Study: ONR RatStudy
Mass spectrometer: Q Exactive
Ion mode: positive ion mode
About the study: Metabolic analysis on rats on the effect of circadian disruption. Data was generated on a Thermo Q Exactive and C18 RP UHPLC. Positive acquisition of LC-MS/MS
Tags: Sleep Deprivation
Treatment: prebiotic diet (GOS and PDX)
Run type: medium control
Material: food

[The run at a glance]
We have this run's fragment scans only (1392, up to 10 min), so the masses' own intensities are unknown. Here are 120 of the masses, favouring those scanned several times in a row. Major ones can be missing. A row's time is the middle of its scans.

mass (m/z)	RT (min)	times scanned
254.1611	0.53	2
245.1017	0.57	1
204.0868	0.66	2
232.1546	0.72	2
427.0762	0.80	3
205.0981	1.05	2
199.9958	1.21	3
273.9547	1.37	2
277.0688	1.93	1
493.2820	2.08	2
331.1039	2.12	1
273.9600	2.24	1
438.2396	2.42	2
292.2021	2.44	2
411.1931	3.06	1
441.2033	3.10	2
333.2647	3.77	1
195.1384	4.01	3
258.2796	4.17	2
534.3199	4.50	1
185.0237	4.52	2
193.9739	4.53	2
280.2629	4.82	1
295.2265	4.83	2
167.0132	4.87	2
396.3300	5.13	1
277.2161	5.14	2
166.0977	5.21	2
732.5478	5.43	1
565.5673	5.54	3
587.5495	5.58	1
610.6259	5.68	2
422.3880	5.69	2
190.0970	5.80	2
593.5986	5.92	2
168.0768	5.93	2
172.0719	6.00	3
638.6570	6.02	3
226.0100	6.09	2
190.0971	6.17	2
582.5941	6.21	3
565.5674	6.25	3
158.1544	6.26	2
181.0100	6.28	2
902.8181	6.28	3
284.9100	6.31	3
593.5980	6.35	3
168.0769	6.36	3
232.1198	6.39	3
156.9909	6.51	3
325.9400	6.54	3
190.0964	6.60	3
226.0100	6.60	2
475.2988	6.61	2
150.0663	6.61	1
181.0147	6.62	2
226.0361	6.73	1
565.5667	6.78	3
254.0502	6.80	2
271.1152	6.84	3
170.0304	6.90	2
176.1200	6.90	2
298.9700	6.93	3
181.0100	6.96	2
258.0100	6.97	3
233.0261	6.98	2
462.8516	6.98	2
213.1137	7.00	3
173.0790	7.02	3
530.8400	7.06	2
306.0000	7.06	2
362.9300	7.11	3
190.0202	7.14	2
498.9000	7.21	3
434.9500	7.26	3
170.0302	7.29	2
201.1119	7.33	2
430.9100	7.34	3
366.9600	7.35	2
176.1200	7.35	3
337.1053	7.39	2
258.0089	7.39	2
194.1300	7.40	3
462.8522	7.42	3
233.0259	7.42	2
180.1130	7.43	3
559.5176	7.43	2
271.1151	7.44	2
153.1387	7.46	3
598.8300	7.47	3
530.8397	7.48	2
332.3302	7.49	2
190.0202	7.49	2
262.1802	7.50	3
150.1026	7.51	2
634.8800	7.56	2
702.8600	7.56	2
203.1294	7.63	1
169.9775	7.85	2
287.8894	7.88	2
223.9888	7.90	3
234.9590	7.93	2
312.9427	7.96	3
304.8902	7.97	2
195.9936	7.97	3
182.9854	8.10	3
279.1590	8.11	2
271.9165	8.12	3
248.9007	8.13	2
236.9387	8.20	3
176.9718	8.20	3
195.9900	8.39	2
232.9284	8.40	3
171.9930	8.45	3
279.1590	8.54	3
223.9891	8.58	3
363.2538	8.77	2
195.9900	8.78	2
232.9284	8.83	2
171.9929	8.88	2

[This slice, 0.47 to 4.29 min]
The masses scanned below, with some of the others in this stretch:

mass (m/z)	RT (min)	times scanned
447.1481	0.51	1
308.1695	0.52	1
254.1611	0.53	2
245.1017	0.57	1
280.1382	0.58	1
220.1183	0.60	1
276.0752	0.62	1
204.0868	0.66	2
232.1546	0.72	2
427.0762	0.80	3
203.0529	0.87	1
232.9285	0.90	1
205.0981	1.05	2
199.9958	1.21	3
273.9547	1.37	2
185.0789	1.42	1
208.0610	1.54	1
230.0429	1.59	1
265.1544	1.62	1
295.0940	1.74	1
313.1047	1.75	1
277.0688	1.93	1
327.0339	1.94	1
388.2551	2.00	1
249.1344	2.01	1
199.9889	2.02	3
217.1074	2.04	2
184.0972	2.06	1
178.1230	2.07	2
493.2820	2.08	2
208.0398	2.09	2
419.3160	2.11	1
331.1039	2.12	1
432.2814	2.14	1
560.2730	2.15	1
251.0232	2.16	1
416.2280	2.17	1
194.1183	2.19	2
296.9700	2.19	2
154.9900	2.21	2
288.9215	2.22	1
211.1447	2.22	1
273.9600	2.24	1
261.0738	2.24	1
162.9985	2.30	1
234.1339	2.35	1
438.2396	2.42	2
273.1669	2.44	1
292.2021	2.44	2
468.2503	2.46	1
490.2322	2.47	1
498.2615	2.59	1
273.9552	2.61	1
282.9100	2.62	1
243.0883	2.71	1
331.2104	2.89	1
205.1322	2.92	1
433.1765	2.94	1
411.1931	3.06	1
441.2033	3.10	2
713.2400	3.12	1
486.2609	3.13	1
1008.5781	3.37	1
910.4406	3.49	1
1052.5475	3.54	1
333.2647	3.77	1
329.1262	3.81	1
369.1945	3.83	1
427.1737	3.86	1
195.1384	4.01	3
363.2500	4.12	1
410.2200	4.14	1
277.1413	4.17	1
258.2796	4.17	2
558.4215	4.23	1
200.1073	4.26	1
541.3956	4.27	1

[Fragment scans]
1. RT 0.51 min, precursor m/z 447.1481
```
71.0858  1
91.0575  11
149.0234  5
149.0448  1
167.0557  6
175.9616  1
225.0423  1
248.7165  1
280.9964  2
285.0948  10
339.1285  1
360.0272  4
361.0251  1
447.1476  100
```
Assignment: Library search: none. Candidate ion formulas, none certain: C22H22F3N4OS+, score 0.25. Losses from the precursor: C6H10O5 to 285.0948. Fragments with one fitting formula: 71.0858 C5H11+.

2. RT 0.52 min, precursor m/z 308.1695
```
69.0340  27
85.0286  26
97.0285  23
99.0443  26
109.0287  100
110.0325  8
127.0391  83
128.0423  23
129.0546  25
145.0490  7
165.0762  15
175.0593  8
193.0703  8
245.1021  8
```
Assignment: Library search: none. Formula: undetermined. Fragments with one fitting formula: 85.0286 C4H5O2+, 69.0340 C4H5O+.

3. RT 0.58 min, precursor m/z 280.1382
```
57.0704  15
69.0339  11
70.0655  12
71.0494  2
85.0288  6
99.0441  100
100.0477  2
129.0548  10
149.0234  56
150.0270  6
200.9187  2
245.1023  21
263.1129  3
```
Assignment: Tentative composition C14H19N2O4+. What was isolated is the M+1 isotope of that ion. Confidence 0.50.

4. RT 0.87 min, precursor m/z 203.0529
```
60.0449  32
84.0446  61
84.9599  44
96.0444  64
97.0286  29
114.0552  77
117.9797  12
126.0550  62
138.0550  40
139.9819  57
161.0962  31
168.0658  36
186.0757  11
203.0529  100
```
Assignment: Tentative composition C6H12NaO6+. This spectrum alone may not be enough to confirm it. Much of the strong signal is not assigned to this ion.

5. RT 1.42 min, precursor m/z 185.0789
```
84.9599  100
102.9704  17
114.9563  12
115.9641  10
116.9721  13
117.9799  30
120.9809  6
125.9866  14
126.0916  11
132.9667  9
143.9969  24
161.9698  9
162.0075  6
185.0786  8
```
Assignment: Likely inorganic or metal-containing ion. Confidence 0.80.

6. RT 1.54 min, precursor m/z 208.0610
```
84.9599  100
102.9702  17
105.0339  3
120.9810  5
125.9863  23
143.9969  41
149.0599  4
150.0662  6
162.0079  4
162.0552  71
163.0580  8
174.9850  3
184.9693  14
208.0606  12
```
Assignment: Likely calcium adduct ion: CaC4H14N3O4+. Confidence 0.60.

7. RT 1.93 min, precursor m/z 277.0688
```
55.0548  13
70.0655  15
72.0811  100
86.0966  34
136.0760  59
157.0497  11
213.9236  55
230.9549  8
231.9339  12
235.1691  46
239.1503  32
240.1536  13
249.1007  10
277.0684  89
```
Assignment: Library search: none. Formula: undetermined. Fragments with one fitting formula: 86.0966 C5H12N+, 72.0811 C4H10N+, 70.0655 C4H8N+, 55.0548 C4H7+.

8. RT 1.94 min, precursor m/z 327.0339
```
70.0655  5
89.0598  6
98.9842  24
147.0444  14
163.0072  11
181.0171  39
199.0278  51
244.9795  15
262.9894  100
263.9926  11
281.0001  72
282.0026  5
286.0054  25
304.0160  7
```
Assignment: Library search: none. Formula: undetermined. Fragments with one fitting formula: 89.0598 C4H9O2+, 70.0655 C4H8N+.

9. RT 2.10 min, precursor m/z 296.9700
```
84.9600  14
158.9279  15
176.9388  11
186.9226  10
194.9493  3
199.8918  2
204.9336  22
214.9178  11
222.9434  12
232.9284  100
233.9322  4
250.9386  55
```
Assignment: Likely inorganic or metal-containing ion. Confidence 0.80.

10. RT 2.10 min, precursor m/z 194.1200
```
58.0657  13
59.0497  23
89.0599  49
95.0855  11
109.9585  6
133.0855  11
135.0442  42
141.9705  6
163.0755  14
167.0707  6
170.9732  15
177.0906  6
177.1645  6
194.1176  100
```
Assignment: Ion C11H16NO2+, likely [M+H]+ of C11H15NO2; structure open. Confidence 0.83.
Annotated peaks:
  194.1176 = C11H16NO2+ precursor
  177.0906 = C11H13O2+ (loss of NH3)
  163.0755 = C10H11O2+ (loss of CH5N)
  135.0442 = C8H7O2+ (loss of C3H9N)
  95.0855 = C7H11+ (loss of C4H5NO2)
  59.0497 = C3H7O+ (loss of C8H9NO)
  58.0657 = C3H8N+ (loss of C8H8O2)
Possible structures for C11H15NO2 [M+H]+ (probability):
  4-[2-(methylamino)propyl]benzoic acid, CNC(C)Cc1ccc(C(=O)O)cc1, p=11%
  something else, p=89%

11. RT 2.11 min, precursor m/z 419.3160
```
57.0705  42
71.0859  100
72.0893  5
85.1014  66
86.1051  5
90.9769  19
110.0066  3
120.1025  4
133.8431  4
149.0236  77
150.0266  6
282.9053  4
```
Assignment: Ion C26H43O4+, likely [M+H]+ of C26H42O4; structure open. Confidence 0.98.
Annotated peaks:
  149.0236 = C8H5O3+
  85.1014 = C6H13+
  71.0859 = C5H11+
  57.0705 = C4H9+

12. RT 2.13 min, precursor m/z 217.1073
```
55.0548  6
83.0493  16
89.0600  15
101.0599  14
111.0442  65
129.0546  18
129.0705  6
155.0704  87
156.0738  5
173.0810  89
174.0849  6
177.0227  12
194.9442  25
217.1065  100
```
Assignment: [M+H]+ of C10H16O5; a weak lead is Lactone G (AA-DEG), O=C1CCCCC(=O)OCCOCCO1 or something close to it. Confidence 0.61.
Annotated peaks:
  217.1065 = C10H17O5+ precursor
  173.0810 = C8H13O4+ (loss of C2H4O)
  155.0704 = C8H11O3+ (loss of C2H6O2)
  129.0546 = C6H9O3+ (loss of C4H8O2)
  111.0442 = C6H7O2+ (loss of C4H10O3)
  101.0599 = C5H9O2+ (loss of C5H8O3)
  89.0600 = C4H9O2+ (loss of C6H8O3)
  83.0493 = C5H7O+ (loss of C5H10O4)
  55.0548 = C4H7+ (loss of C6H10O5)
Possible structures for C10H16O5 [M+H]+ (probability):
  Lactone G (AA-DEG), O=C1CCCCC(=O)OCCOCCO1, p=49%
  something else, p=51%

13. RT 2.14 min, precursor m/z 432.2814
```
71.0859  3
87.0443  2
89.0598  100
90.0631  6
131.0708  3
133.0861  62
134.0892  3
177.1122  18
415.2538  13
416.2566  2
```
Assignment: [M+NH4]+ of C18H38O10, probably Nonaethylene glycol, OCCOCCOCCOCCOCCOCCOCCOCCOCCO. Confidence 0.87. Likely class: Organooxygen compounds.
Annotated peaks:
  415.2538 = C18H39O10+ (loss of NH3)
  177.1122 = C8H17O4+ (*CCOCCOCCOCCO)
  133.0861 = C6H13O3+ (*CCOCCOCCO)
  89.0598 = C4H9O2+ (*CCOCCO)
Possible structures for C18H38O10 [M+NH4]+ (probability):
  Nonaethylene glycol, OCCOCCOCCOCCOCCOCCOCCOCCOCCO, p=87%
  something else, p=13%

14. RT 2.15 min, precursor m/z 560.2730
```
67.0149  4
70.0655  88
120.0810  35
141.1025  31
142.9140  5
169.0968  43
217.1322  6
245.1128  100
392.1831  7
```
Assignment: Likely CC(N)C(=O)N1CCCC1C(=O)NC(Cc1ccccc1)C(=O)N1CCCC1C(=O)NC(CCC(=O)O)C(=O)O or a close isomer (C27H37N5O8, [M+H]+). Confidence 0.77. Likely class: Polypeptides.
Annotated peaks:
  392.1831 = C19H26N3O6+ (loss of C8H12N2O2)
  245.1128 = C10H17N2O5+
  169.0968 = C8H13N2O2+
  141.1025 = C7H13N2O+
  120.0810 = C8H10N+
  70.0655 = C4H8N+

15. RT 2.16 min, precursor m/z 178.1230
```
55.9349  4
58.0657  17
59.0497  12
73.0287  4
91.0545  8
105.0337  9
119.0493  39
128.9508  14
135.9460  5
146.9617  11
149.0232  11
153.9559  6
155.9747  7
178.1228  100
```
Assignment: [M]+ of C11H16NO; best candidate, uncertain: trimethyl(phenacyl)azanium, C[N+](C)(C)CC(=O)c1ccccc1. Confidence 0.62.
Annotated peaks:
  178.1228 = C11H16NO+ precursor
  119.0493 = C8H7O+ (loss of C3H9N)
  105.0337 = C7H5O+ (loss of C4H11N)
  91.0545 = C7H7+ (loss of C4H9NO)
  59.0497 = C3H7O+ (loss of C8H9N)
  58.0657 = C3H8N+ (loss of C8H8O)
Possible structures for C11H16NO [M]+ (probability):
  trimethyl(phenacyl)azanium, C[N+](C)(C)CC(=O)c1ccccc1, p=62%
  something else, p=38%

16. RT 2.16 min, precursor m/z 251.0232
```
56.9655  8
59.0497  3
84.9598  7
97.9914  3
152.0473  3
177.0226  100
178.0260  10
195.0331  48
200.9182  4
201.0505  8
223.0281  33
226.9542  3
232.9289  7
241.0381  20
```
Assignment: Likely calcium adduct ion: CaC10H11O5+. Confidence 0.95.

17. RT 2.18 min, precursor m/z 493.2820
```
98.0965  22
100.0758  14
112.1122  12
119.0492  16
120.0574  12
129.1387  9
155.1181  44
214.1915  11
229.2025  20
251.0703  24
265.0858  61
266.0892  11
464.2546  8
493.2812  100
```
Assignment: [M+H]+ of C28H36N4O4; a weak lead is O=C1C2c3cc(ccc3OC2c2ccc(O)cc2)C2CC(O)=NCCCN1CCCCNCCCN2 or something close to it. Confidence 0.52.
Annotated peaks:
  493.2812 = C28H37N4O4+ precursor
  464.2546 = C27H34N3O4+ (loss of CH3N)
  265.0858 = C17H13O3+
  251.0703 = C16H11O3+
  229.2025 = C11H25N4O+
  214.1915 = C11H24N3O+
  155.1181 = C8H15N2O+
  129.1387 = C7H17N2+
  120.0574 = C8H8O+•
  119.0492 = C8H7O+
  112.1122 = C7H14N+
  100.0758 = C5H10NO+
  98.0965 = C6H12N+
Possible structures for C28H36N4O4 [M+H]+ (probability):
  O=C1C2c3cc(ccc3OC2c2ccc(O)cc2)C2CC(O)=NCCCN1CCCCNCCCN2, p=35%
  O=C1CC2NCCCNCCCCN(CCCN1)C(=O)C=Cc1ccc(O)c(c1)Oc1ccc2cc1, p=12%
  O=C1CC2NCCCNCCCCN(CCCN1)C(=O)C1c3c(cccc32)OC1c1ccc(O)cc1, p=11%
  O=C1CC2NCCCCNCCCN(CCCN1)C(=O)C1c3cc2ccc3OC1c1ccc(O)cc1, p=6%
  something else, p=36%

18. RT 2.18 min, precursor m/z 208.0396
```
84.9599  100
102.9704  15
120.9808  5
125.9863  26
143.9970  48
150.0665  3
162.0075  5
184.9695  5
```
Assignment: Likely calcium adduct ion: CaC7H10N3O2+. Confidence 0.80.

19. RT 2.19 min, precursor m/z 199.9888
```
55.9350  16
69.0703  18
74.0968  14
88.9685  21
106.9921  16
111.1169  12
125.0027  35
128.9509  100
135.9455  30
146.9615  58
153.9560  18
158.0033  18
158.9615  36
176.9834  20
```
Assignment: Likely inorganic or metal-containing ion. Confidence 0.80.

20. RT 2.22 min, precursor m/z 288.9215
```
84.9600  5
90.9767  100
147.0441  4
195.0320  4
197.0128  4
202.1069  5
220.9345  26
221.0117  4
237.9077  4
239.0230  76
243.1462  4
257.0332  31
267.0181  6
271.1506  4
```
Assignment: Likely inorganic or metal-containing ion. A better scan would help confirm this. Confidence 0.78.

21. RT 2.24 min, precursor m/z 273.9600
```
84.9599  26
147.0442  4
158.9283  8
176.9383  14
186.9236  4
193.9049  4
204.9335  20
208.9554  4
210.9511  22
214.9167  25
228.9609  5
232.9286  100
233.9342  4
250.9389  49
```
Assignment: Likely inorganic or metal-containing ion. Confidence 0.80.

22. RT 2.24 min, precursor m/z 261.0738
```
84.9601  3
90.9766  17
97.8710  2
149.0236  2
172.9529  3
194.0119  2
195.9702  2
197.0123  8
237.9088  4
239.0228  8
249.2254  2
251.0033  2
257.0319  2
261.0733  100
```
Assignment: Ion formula C12H14NaO5+; adduct and structure open. Another ion of the same compound would help confirm this.

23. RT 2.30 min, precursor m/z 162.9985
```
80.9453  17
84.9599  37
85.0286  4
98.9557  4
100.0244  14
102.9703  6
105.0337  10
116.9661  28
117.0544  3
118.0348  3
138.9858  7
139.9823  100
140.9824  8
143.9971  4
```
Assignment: Likely inorganic or metal-containing ion. A better scan would help confirm this. Confidence 0.78.

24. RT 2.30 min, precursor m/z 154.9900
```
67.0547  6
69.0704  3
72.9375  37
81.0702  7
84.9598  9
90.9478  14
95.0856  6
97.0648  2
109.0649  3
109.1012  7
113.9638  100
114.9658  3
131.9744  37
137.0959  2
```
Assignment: Likely inorganic or metal-containing ion. Confidence 0.80.

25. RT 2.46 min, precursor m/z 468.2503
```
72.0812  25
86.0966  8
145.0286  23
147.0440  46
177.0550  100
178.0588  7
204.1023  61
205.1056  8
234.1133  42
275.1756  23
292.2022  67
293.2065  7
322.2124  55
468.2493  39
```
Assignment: [M+H]+ of C26H33N3O5; a weak lead is COc1cc(C=CC(=O)N(CCCCN)CCCNC(=O)C=Cc2ccc(O)cc2)ccc1O or something close to it. Confidence 0.53.
Annotated peaks:
  468.2493 = C26H34N3O5+ precursor
  322.2124 = C17H28N3O3+ (loss of C9H6O2)
  292.2022 = C16H26N3O2+ (loss of C10H8O3)
  275.1756 = C16H23N2O2+ (loss of C10H11NO3)
  234.1133 = C13H16NO3+
  204.1023 = C12H14NO2+
  177.0550 = C10H9O3+
  147.0440 = C9H7O2+
  145.0286 = C9H5O2+
  86.0966 = C5H12N+
  72.0812 = C4H10N+
Possible structures for C26H33N3O5 [M+H]+ (probability):
  COc1cc(C=CC(=O)N(CCCCN)CCCNC(=O)C=Cc2ccc(O)cc2)ccc1O, p=24%
  COc1cc(C=CC(=O)NCCCCNCCCNC(=O)C=Cc2ccc(O)cc2)ccc1O, p=8%
  COc1cc(C=CC(=O)NCCCCN(CCCN)C(=O)C=Cc2ccc(O)cc2)ccc1O, p=3%
  something else, p=65%

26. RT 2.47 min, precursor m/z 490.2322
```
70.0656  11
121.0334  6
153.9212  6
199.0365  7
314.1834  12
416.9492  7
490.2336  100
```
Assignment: Elutes with scan 25, and together they fit one molecule, C26H33N3O5, as [M+H]+ there and [M+Na]+ here. Going by this scan only: [M+Na]+ of C26H33N3O5; a weak lead is COc1cc(C=CC(=O)NCCCNCCCCNC(=O)C=Cc2ccc(O)cc2)ccc1O or something close to it. Another ion of the same compound would help confirm this. Confidence 0.51.
Annotated peaks:
  490.2336 = C26H33N3NaO5+ precursor
  314.1834 = C16H25N3NaO2+ (loss of C10H8O3)
  199.0365 = C10H8NaO3+
  70.0656 = C4H8N+

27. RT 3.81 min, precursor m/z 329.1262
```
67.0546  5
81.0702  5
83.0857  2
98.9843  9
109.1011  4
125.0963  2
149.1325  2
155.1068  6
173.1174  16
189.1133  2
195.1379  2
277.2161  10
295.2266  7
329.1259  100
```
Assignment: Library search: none. Formula: undetermined. Fragments with one fitting formula: 149.1325 C11H17+, 109.1011 C8H13+, 83.0857 C6H11+, 81.0702 C6H9+, 67.0546 C5H7+.

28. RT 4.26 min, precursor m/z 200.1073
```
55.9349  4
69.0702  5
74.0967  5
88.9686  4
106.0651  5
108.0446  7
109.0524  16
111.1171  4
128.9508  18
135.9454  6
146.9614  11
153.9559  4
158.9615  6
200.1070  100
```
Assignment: Ion C13H14NO+, likely [M+H]+ of C13H13NO; structure open.

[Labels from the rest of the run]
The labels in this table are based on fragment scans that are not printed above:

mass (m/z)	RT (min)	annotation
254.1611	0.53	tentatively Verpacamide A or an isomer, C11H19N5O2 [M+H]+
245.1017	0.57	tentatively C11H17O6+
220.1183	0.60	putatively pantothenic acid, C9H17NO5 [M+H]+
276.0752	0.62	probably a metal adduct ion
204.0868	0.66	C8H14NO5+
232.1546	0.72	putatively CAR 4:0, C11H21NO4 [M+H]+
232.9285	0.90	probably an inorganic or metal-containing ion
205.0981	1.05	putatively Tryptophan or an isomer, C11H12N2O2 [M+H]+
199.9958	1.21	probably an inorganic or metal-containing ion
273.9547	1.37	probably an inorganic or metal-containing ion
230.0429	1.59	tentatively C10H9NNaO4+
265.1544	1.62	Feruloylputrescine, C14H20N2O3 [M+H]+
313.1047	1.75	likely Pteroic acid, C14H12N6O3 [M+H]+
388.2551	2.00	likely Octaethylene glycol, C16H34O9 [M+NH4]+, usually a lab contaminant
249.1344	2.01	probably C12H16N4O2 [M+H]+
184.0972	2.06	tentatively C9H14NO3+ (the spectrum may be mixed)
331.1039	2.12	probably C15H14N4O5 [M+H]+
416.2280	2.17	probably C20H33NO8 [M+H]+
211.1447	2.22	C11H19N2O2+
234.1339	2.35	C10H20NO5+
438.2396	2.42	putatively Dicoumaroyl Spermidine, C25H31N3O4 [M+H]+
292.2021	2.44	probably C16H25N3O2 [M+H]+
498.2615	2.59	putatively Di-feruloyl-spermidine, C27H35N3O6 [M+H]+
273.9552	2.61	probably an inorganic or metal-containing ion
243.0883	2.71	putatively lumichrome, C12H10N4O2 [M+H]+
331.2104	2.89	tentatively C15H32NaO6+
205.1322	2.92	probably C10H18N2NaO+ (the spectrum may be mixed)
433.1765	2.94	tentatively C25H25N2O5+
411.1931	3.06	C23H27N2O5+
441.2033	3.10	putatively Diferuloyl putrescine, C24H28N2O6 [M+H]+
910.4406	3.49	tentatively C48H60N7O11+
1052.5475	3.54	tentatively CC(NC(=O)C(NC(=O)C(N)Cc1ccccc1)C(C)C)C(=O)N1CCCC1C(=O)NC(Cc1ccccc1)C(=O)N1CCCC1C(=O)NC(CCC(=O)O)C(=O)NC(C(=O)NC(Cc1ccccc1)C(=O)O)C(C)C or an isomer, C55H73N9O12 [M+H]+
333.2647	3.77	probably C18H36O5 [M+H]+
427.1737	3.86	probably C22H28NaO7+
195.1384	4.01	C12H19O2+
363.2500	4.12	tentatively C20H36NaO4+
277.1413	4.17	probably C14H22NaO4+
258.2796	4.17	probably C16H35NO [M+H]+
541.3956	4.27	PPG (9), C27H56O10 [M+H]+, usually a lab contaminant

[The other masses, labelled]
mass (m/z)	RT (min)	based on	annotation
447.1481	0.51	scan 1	no label
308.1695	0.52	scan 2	no label
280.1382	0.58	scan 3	perhaps an isotope peak of C14H19N2O4+
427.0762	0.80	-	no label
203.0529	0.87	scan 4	tentatively C6H12NaO6+ (the spectrum may be mixed)
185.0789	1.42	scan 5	probably an inorganic or metal-containing ion
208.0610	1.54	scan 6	probably a calcium adduct ion
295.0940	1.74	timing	probably [M+H-H2O]+ of the molecule that gives 313.1047 (likely Pteroic acid)
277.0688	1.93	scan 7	no label
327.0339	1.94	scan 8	no label
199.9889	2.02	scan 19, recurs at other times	probably an inorganic or metal-containing ion (perhaps background, or a peak's tail)
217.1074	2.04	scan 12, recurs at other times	tentatively Lactone G (AA-DEG) or an isomer, C10H16O5 [M+H]+, usually a lab contaminant (perhaps background, or a peak's tail)
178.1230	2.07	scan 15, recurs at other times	tentatively trimethyl(phenacyl)azanium, C11H16NO [M]+ (perhaps background, or a peak's tail)
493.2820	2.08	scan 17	tentatively O=C1C2c3cc(ccc3OC2c2ccc(O)cc2)C2CC(O)=NCCCN1CCCCNCCCN2 or an isomer, C28H36N4O4 [M+H]+
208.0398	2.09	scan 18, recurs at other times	probably a calcium adduct ion (perhaps background, or a peak's tail)
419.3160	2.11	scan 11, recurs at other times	probably C26H42O4 [M+H]+ (perhaps background, or a peak's tail)
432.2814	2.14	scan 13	likely Nonaethylene glycol, C18H38O10 [M+NH4]+, usually a lab contaminant
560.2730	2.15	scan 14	likely CC(N)C(=O)N1CCCC1C(=O)NC(Cc1ccccc1)C(=O)N1CCCC1C(=O)NC(CCC(=O)O)C(=O)O or an isomer, C27H37N5O8 [M+H]+
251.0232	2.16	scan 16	probably a calcium adduct ion
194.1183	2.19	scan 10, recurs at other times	probably C11H15NO2 [M+H]+ (perhaps background, or a peak's tail)
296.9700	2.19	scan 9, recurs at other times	probably an inorganic or metal-containing ion (perhaps background, or a peak's tail)
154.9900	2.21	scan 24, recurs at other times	probably an inorganic or metal-containing ion (perhaps background, or a peak's tail)
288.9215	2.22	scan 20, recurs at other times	probably an inorganic or metal-containing ion (perhaps background, or a peak's tail)
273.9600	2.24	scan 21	probably an inorganic or metal-containing ion
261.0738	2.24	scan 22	probably C12H14NaO5+
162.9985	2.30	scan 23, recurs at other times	probably an inorganic or metal-containing ion (perhaps background, or a peak's tail)
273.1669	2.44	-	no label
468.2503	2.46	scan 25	tentatively COc1cc(C=CC(=O)N(CCCCN)CCCNC(=O)C=Cc2ccc(O)cc2)ccc1O or an isomer, C26H33N3O5 [M+H]+
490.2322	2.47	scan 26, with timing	tentatively COc1cc(C=CC(=O)NCCCNCCCCNC(=O)C=Cc2ccc(O)cc2)ccc1O or an isomer, C26H33N3O5 [M+Na]+, though it may just be [M+Na]+ of the molecule that gives 468.2503 (C26H33N3O5)
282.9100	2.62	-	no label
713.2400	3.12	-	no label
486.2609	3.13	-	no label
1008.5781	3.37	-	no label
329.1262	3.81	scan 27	no label
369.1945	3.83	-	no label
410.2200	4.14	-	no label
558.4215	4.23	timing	probably [M+NH4]+ of the molecule that gives 541.3956 (PPG (9)), usually a lab contaminant
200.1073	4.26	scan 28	probably C13H13NO [M+H]+

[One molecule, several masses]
- At 1.75 min, 2 masses probably come from one molecule, likely Pteroic acid (C14H12N6O3): 313.1047 [M+H]+ and 295.0940 [M+H-H2O]+.
- At 4.27 min, 2 masses probably come from one molecule, PPG (9) (C27H56O10), usually a lab contaminant: 541.3956 [M+H]+ and 558.4215 [M+NH4]+.